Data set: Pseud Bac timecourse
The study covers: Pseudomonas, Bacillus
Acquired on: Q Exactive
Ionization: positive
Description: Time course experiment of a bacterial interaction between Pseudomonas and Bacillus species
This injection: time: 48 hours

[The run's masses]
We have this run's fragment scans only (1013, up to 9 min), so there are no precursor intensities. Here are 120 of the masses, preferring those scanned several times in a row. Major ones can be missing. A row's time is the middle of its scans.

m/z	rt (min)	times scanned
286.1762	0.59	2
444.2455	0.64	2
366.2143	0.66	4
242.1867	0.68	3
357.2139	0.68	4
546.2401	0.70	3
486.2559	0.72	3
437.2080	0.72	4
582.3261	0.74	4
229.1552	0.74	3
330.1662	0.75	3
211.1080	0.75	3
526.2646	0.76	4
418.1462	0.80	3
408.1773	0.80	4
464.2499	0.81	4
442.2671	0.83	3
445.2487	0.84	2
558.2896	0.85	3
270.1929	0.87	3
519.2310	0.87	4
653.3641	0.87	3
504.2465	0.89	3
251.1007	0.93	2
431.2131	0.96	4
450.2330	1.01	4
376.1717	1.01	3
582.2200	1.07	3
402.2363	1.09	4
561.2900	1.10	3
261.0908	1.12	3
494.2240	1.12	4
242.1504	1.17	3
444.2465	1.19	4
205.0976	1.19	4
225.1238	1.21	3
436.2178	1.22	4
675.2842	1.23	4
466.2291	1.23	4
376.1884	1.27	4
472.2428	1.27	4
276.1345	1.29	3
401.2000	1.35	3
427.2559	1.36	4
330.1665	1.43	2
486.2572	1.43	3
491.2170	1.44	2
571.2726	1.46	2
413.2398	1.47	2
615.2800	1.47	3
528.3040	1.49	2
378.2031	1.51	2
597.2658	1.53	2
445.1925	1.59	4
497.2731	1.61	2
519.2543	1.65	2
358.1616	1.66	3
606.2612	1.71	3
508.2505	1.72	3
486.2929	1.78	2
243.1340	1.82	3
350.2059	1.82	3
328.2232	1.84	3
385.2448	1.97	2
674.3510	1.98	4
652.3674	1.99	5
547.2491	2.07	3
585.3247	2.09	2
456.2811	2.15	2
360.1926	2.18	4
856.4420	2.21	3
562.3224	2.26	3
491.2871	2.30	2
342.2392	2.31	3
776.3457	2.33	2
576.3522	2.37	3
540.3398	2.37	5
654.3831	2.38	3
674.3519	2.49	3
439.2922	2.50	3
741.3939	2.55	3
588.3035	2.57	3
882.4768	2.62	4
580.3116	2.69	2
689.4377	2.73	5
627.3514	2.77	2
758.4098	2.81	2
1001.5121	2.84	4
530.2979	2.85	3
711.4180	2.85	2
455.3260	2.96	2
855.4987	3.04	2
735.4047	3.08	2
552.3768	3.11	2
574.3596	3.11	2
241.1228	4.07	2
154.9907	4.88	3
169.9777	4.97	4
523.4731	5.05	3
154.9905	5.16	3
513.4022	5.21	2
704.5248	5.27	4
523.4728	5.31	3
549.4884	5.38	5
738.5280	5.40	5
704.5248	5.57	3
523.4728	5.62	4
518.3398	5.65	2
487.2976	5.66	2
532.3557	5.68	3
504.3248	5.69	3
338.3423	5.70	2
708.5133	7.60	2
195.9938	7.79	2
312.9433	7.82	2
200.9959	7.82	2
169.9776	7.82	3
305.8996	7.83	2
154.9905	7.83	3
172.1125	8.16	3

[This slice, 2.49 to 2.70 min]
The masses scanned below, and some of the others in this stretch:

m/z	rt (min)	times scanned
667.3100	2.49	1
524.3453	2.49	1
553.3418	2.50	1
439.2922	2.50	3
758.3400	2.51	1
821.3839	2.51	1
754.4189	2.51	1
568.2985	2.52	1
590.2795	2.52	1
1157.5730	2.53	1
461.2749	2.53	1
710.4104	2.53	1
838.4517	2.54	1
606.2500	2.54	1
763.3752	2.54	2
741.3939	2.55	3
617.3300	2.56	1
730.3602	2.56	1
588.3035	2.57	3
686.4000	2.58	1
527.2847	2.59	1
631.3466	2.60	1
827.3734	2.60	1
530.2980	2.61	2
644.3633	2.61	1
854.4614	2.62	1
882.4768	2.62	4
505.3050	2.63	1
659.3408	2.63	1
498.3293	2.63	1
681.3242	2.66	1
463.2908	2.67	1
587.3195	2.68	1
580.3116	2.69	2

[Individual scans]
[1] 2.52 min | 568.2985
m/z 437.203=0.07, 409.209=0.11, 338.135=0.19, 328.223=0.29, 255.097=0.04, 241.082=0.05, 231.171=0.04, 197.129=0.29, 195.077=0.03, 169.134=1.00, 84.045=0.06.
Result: Ion C26H42N5O9+, likely [M+H]+ of C26H41N5O9; structure open. Confidence 0.98. Class: Polypeptides.
Chance of each structure for C26H41N5O9 [M+H]+: 8% CC(C)CC(NC(=O)C(NC(=O)C1CCCN1C(=O)C(CCC(=O)O)NC(=O)C1CCC(=O)N1)C(C)C)C(=O)O (in silico); 3% CCC(C)C(NC(=O)C(NC(=O)C1CCCN1C(=O)C(CCC(=O)O)NC(=O)C1CCC(=O)N1)C(C)C)C(=O)O (in silico); 89% not listed
Assigned peaks: 437.203 C20H29N4O7+; 409.209 C19H29N4O6+; 338.135 C15H20N3O6+; 328.223 C16H30N3O4+; 241.082 C10H13N2O5+; 197.129 C10H17N2O2+; 169.134 C9H17N2O+; 84.045 C4H6NO+

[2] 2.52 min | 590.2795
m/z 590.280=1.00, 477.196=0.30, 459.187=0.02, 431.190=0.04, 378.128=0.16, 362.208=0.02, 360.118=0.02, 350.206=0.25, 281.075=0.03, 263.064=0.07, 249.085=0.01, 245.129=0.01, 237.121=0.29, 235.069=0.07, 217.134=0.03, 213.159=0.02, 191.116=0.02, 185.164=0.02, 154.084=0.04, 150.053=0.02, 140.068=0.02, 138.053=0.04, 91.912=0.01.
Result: Elutes with scan 1, and the two masses fit one molecule, C26H41N5O9, as [M+H]+ there and [M+Na]+ here. The ion is then C26H41N5NaO9+.
Assigned peaks: 590.280 precursor; 431.190 C19H28N4NaO6+; 245.129 C14H17N2O2+; 235.069 C9H12N2NaO4+; 217.134 C13H17N2O+; 191.116 C9H16N2NaO+; 185.164 C10H21N2O+; 154.084 C6H13NNaO2+; 150.053 C6H9NNaO2+; 140.068 C5H11NNaO2+; 138.053 C5H9NNaO2+

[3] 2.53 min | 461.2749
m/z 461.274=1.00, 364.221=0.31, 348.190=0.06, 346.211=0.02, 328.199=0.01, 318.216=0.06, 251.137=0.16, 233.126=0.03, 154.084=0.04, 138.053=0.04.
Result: Ion C22H38N4NaO5+, likely [M+Na]+ of C22H38N4O5; structure open. Confidence 1.00. Class: Polypeptides.
Chance of each structure for C22H38N4O5 [M+Na]+: 7% CC(C)CC(N)C(=O)N1CCCC1C(=O)NC(CC(C)C)C(=O)N1CCCC1C(=O)O (in silico); 5% CCC(C)C(NC(=O)C1CCCN1C(=O)C(N)CC(C)C)C(=O)N1CCCC1C(=O)O (in silico); 3% CCC(C)C(N)C(=O)N1CCCC1C(=O)NC(CC(C)C)C(=O)N1CCCC1C(=O)O (in silico); 85% not listed
Assigned peaks: 461.274 precursor; 348.190 C16H27N3NaO4+; 318.216 C16H29N3NaO2+; 233.126 C11H18N2NaO2+; 154.084 C6H13NNaO2+; 138.053 C5H9NNaO2+

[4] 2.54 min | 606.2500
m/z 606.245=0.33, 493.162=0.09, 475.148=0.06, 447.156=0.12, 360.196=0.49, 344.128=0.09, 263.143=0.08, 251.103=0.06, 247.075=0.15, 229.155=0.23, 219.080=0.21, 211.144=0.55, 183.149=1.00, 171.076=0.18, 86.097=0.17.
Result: Appears at about the same time as scan 1, and together they fit one molecule, C26H41N5O9, as [M+H]+ there and [M+K]+ here. From this scan alone: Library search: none. No confident formula. By mass alone: 171.076 C7H11N2O3+, 86.097 C5H12N+.

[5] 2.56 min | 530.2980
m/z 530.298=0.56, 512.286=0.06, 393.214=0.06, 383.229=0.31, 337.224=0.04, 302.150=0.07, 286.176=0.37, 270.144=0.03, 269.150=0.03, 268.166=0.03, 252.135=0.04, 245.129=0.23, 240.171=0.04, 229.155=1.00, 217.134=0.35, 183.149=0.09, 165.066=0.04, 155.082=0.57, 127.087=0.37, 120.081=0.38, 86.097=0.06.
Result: Ion C27H40N5O6+, likely [M+H]+ of C27H39N5O6; structure open. Confidence 0.99.
Assigned peaks: 530.298 precursor; 512.286 C27H38N5O5+ loss of H2O; 393.214 C19H29N4O5+; 383.229 C18H31N4O5+; 337.224 C17H29N4O3+; 302.150 C16H20N3O3+; 286.176 C13H24N3O4+; 245.129 C14H17N2O2+; 229.155 C11H21N2O3+; 217.134 C13H17N2O+; 183.149 C10H19N2O+; 155.082 C7H11N2O2+; 127.087 C6H11N2O+; 120.081 C8H10N+; 86.097 C5H12N+

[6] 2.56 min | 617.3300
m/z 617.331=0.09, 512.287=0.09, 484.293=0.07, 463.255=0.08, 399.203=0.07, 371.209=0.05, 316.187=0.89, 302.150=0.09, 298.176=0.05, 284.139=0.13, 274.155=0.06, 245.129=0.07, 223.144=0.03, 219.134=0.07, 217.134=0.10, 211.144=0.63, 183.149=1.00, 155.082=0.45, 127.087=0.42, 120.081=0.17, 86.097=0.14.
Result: Ion C30H45N6O8+, likely [M+H]+ of C30H44N6O8; structure open. Confidence 0.98. Class: Polypeptides.
Chance of each structure for C30H44N6O8 [M+H]+: 8% CC(C)CC(NC(=O)C1CCCN1C(=O)C(Cc1ccccc1)NC(=O)C1CCCN1C(=O)CN)C(=O)NC(CO)C(=O)O (in silico); 8% CCC(C)C(NC(=O)C1CCCN1C(=O)C(Cc1ccccc1)NC(=O)C1CCCN1C(=O)CN)C(=O)NC(CO)C(=O)O (in silico); 84% not listed
Assigned peaks: 617.331 precursor; 512.287 C27H38N5O5+; 463.255 C23H35N4O6+; 316.187 C14H26N3O5+; 302.150 C16H20N3O3+; 298.176 C14H24N3O4+; 284.139 C16H18N3O2+; 274.155 C15H20N3O2+; 245.129 C14H17N2O2+; 217.134 C13H17N2O+; 211.144 C11H19N2O2+; 183.149 C10H19N2O+; 155.082 C7H11N2O2+; 127.087 C6H11N2O+; 120.081 C8H10N+; 86.097 C5H12N+

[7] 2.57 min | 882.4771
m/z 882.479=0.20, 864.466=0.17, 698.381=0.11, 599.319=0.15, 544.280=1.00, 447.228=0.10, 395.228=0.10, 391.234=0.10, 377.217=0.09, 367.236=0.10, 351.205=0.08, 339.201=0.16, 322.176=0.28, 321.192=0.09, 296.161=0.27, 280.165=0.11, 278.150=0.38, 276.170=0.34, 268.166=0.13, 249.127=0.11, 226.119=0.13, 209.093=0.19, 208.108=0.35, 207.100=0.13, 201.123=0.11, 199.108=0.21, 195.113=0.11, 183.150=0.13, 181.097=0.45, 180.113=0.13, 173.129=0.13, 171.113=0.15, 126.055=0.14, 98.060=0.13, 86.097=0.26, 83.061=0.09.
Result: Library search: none. No confident formula. Losses from the precursor: H2O to 864.466. By mass alone: 86.097 C5H12N+, 83.061 C4H7N2+.

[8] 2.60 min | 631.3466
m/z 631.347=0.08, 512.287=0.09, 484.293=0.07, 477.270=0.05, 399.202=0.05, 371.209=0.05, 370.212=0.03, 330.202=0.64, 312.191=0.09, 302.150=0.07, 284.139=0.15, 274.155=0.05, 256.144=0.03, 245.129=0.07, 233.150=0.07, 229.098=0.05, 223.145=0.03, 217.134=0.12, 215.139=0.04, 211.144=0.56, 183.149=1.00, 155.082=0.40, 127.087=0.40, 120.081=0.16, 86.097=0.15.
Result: Ion C31H47N6O8+, likely [M+H]+ of C31H46N6O8; structure open. Confidence 0.97. Class: Polypeptides.
Assigned peaks: 631.347 precursor; 512.287 C27H38N5O5+; 330.202 C15H28N3O5+; 312.191 C15H26N3O4+; 302.150 C16H20N3O3+; 284.139 C16H18N3O2+; 274.155 C15H20N3O2+; 245.129 C14H17N2O2+; 229.098 C13H13N2O2+; 217.134 C13H17N2O+; 215.139 C10H19N2O3+; 211.144 C11H19N2O2+; 183.149 C10H19N2O+; 155.082 C7H11N2O2+; 127.087 C6H11N2O+; 120.081 C8H10N+; 86.097 C5H12N+

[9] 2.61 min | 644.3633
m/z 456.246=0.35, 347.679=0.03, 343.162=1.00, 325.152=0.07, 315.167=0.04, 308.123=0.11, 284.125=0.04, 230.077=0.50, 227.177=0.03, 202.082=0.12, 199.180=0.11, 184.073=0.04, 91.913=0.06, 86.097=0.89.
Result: Ion C28H50N7O10+, likely [M+H]+ of C28H49N7O10; structure open. Confidence 0.97.
Assigned peaks: 456.246 C20H34N5O7+; 202.082 C7H12N3O4+; 199.180 C11H23N2O+; 86.097 C5H12N+

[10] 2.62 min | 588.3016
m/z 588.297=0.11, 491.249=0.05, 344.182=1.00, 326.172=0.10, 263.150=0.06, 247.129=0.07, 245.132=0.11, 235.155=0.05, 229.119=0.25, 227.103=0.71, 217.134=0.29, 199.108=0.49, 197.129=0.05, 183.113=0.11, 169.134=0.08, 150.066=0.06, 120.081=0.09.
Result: Ion C29H42N5O8+, likely [M+H]+ of C29H41N5O8; structure open. Confidence 0.79.
Chance of each structure for C29H41N5O8 [M+H]+: 22% CC(C)C(NC(=O)C(CCC(=O)O)NC(=O)C1CCCN1C(=O)C(Cc1ccccc1)NC(=O)C1CCCN1)C(=O)O (in silico); 78% not listed
Assigned peaks: 588.297 precursor; 491.249 C24H35N4O7+ loss of C5H7NO; 344.182 C15H26N3O6+; 326.172 C15H24N3O5+; 247.129 C10H19N2O5+; 245.132 C19H17+; 229.119 C10H17N2O4+; 227.103 C10H15N2O4+; 217.134 C13H17N2O+; 199.108 C9H15N2O3+; 197.129 C10H17N2O2+; 183.113 C9H15N2O2+; 169.134 C9H17N2O+; 150.066 C7H8N3O+; 120.081 C8H10N+

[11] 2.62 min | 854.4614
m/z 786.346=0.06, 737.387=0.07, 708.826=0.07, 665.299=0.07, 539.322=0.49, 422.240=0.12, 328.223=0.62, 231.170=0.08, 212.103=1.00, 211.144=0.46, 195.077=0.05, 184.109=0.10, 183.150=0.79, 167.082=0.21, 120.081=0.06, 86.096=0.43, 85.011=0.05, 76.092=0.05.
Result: Ion C38H64N9O13+, likely [M+H]+ of C38H63N9O13; structure open. Confidence 0.89.
Assigned peaks: 231.170 C11H23N2O3+; 212.103 C9H14N3O3+; 211.144 C11H19N2O2+; 195.077 C9H11N2O3+; 184.109 C8H14N3O2+; 183.150 C10H19N2O+; 167.082 C8H11N2O2+; 120.081 C8H10N+; 86.096 C5H12N+

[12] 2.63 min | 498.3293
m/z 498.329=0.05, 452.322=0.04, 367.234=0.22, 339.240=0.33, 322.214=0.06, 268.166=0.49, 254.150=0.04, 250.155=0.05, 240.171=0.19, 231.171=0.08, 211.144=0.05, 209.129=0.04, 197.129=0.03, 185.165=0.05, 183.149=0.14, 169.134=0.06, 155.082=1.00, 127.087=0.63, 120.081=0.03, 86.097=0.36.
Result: Ion C24H44N5O6+, likely [M+H]+ of C24H43N5O6; structure open. Confidence 0.97. Class: Polypeptides.
Assigned peaks: 498.329 precursor; 367.234 C18H31N4O4+; 339.240 C17H31N4O3+; 322.214 C17H28N3O3+; 268.166 C13H22N3O3+; 250.155 C13H20N3O2+; 240.171 C12H22N3O2+; 231.171 C11H23N2O3+; 211.144 C11H19N2O2+; 185.165 C10H21N2O+; 183.149 C10H19N2O+; 169.134 C9H17N2O+; 155.082 C7H11N2O2+; 127.087 C6H11N2O+; 86.097 C5H12N+

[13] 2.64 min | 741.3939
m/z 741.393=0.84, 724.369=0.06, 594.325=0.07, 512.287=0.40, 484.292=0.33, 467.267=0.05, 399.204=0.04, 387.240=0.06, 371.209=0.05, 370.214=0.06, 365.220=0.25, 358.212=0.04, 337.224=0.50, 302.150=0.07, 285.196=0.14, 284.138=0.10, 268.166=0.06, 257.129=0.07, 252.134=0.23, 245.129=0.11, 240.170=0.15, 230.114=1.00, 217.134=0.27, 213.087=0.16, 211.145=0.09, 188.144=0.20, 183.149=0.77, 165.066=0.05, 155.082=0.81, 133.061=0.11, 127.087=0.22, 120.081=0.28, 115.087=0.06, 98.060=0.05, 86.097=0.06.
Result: Ion C36H53N8O9+, likely [M+H]+ of C36H52N8O9; structure open. Confidence 0.85.
Chance of each structure for C36H52N8O9 [M+H]+: 47% CCC(C)C(NC(=O)C1CCCN1C(=O)CNC(=O)C1CCCN1C(=O)C(N)Cc1ccccc1)C(=O)N1CCCC1C(=O)NC(CC(N)=O)C(=O)O; 53% not listed
Assigned peaks: 741.393 precursor; 724.369 C36H50N7O9+ loss of NH3; 594.325 C27H44N7O8+; 370.214 C21H28N3O3+; 302.150 C16H20N3O3+; 285.196 C18H25N2O+; 268.166 C13H22N3O3+; 257.129 C15H17N2O2+; 252.134 C12H18N3O3+; 245.129 C14H17N2O2+; 240.170 C12H22N3O2+; 217.134 C13H17N2O+; 211.145 C11H19N2O2+; 188.144 C13H18N+; 183.149 C10H19N2O+; 165.066 C8H9N2O2+; 155.082 C7H11N2O2+; 133.061 C4H9N2O3+; 127.087 C6H11N2O+; 120.081 C8H10N+; 115.087 C5H11N2O+; 98.060 C5H8NO+; 86.097 C5H12N+

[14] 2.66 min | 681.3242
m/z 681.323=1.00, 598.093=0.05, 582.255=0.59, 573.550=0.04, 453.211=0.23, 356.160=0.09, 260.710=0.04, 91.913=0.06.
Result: Ion C32H46N6NaO9+, likely [M+Na]+ of C32H46N6O9; structure open. This scan alone may not settle the call. Confidence 0.90.

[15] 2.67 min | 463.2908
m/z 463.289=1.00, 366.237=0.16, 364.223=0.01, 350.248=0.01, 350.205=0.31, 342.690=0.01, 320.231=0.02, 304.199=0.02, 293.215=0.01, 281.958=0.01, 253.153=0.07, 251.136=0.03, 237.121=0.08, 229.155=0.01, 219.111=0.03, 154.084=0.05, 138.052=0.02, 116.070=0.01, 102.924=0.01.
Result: Ion C22H40N4NaO5+, likely [M+Na]+ of C22H40N4O5; structure open. Confidence 0.98.
Assigned peaks: 463.289 precursor; 366.237 C17H33N3NaO4+ loss of C5H7NO; 350.205 C16H29N3NaO4+; 320.231 C16H31N3NaO2+; 304.199 C15H27N3NaO2+; 237.121 C10H18N2NaO3+; 219.111 C10H16N2NaO2+; 154.084 C6H13NNaO2+; 116.070 C5H10NO2+

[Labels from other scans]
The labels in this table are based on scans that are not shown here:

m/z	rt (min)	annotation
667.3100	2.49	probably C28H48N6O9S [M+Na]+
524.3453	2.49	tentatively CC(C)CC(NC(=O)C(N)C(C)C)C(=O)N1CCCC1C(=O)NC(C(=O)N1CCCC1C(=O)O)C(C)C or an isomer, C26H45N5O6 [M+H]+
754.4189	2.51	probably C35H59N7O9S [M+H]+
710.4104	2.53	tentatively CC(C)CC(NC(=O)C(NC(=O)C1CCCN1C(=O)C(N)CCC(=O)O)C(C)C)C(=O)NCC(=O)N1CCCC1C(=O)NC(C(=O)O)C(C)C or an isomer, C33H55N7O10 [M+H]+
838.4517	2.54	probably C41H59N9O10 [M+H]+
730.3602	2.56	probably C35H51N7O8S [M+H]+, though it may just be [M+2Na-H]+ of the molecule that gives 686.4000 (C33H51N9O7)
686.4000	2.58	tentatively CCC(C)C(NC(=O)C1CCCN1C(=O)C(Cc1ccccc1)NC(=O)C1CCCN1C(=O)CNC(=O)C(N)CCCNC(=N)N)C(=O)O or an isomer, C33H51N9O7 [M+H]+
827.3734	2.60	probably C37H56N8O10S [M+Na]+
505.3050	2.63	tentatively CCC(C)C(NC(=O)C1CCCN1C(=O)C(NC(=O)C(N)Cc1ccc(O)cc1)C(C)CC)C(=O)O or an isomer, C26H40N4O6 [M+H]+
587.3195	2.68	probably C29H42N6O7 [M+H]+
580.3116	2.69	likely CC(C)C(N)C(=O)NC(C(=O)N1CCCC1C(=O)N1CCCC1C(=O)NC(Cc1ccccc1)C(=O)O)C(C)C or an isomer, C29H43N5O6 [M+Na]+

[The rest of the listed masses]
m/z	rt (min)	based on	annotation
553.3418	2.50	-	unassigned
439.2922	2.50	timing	probably [M+H]+ of the molecule that gives 461.2749 (C22H38N4O5)
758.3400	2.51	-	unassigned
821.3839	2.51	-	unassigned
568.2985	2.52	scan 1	probably C26H41N5O9 [M+H]+
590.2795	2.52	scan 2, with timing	probably [M+Na]+ of the molecule that gives 568.2985 (C26H41N5O9)
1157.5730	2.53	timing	probably [2M+Na]+ of the molecule that gives 568.2985 (C26H41N5O9)
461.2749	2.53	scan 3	probably C22H38N4O5 [M+Na]+
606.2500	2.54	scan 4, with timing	probably [M+K]+ of the molecule that gives 568.2985 (C26H41N5O9)
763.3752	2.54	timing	probably [M+Na]+ of the molecule that gives 741.3939 (C36H52N8O9)
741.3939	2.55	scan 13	probably C36H52N8O9 [M+H]+
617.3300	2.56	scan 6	probably C30H44N6O8 [M+H]+
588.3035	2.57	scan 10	probably C29H41N5O8 [M+H]+
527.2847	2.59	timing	probably [M+Na]+ of the molecule that gives 505.3050 (C26H40N4O6)
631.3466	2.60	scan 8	probably C31H46N6O8 [M+H]+
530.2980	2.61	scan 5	probably C27H39N5O6 [M+H]+
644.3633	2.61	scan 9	probably C28H49N7O10 [M+H]+
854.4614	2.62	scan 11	probably C38H63N9O13 [M+H]+
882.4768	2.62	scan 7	unassigned
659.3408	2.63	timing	probably [M+H]+ of the molecule that gives 681.3242 (C32H46N6O9)
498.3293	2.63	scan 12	probably C24H43N5O6 [M+H]+
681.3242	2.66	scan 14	probably C32H46N6O9 [M+Na]+
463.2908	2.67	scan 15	probably C22H40N4O5 [M+Na]+

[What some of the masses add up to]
- At 2.52 min, 4 masses probably come from one molecule, C26H41N5O9: 568.2985 [M+H]+, 590.2795 [M+Na]+, 606.2500 [M+K]+ and 1157.5730 [2M+Na]+.
- At 2.53 min, 2 masses probably come from one molecule, C22H38N4O5: 461.2749 [M+Na]+ and 439.2922 [M+H]+.
- At 2.55 min, 2 masses probably come from one molecule, C36H52N8O9: 741.3939 [M+H]+ and 763.3752 [M+Na]+.
- At 2.63 min, 2 masses probably come from one molecule, tentatively CCC(C)C(NC(=O)C1CCCN1C(=O)C(NC(=O)C(N)Cc1ccc(O)cc1)C(C)CC)C(=O)O or an isomer (C26H40N4O6): 505.3050 [M+H]+ and 527.2847 [M+Na]+.
- At 2.66 min, 2 masses probably come from one molecule, C32H46N6O9: 681.3242 [M+Na]+ and 659.3408 [M+H]+.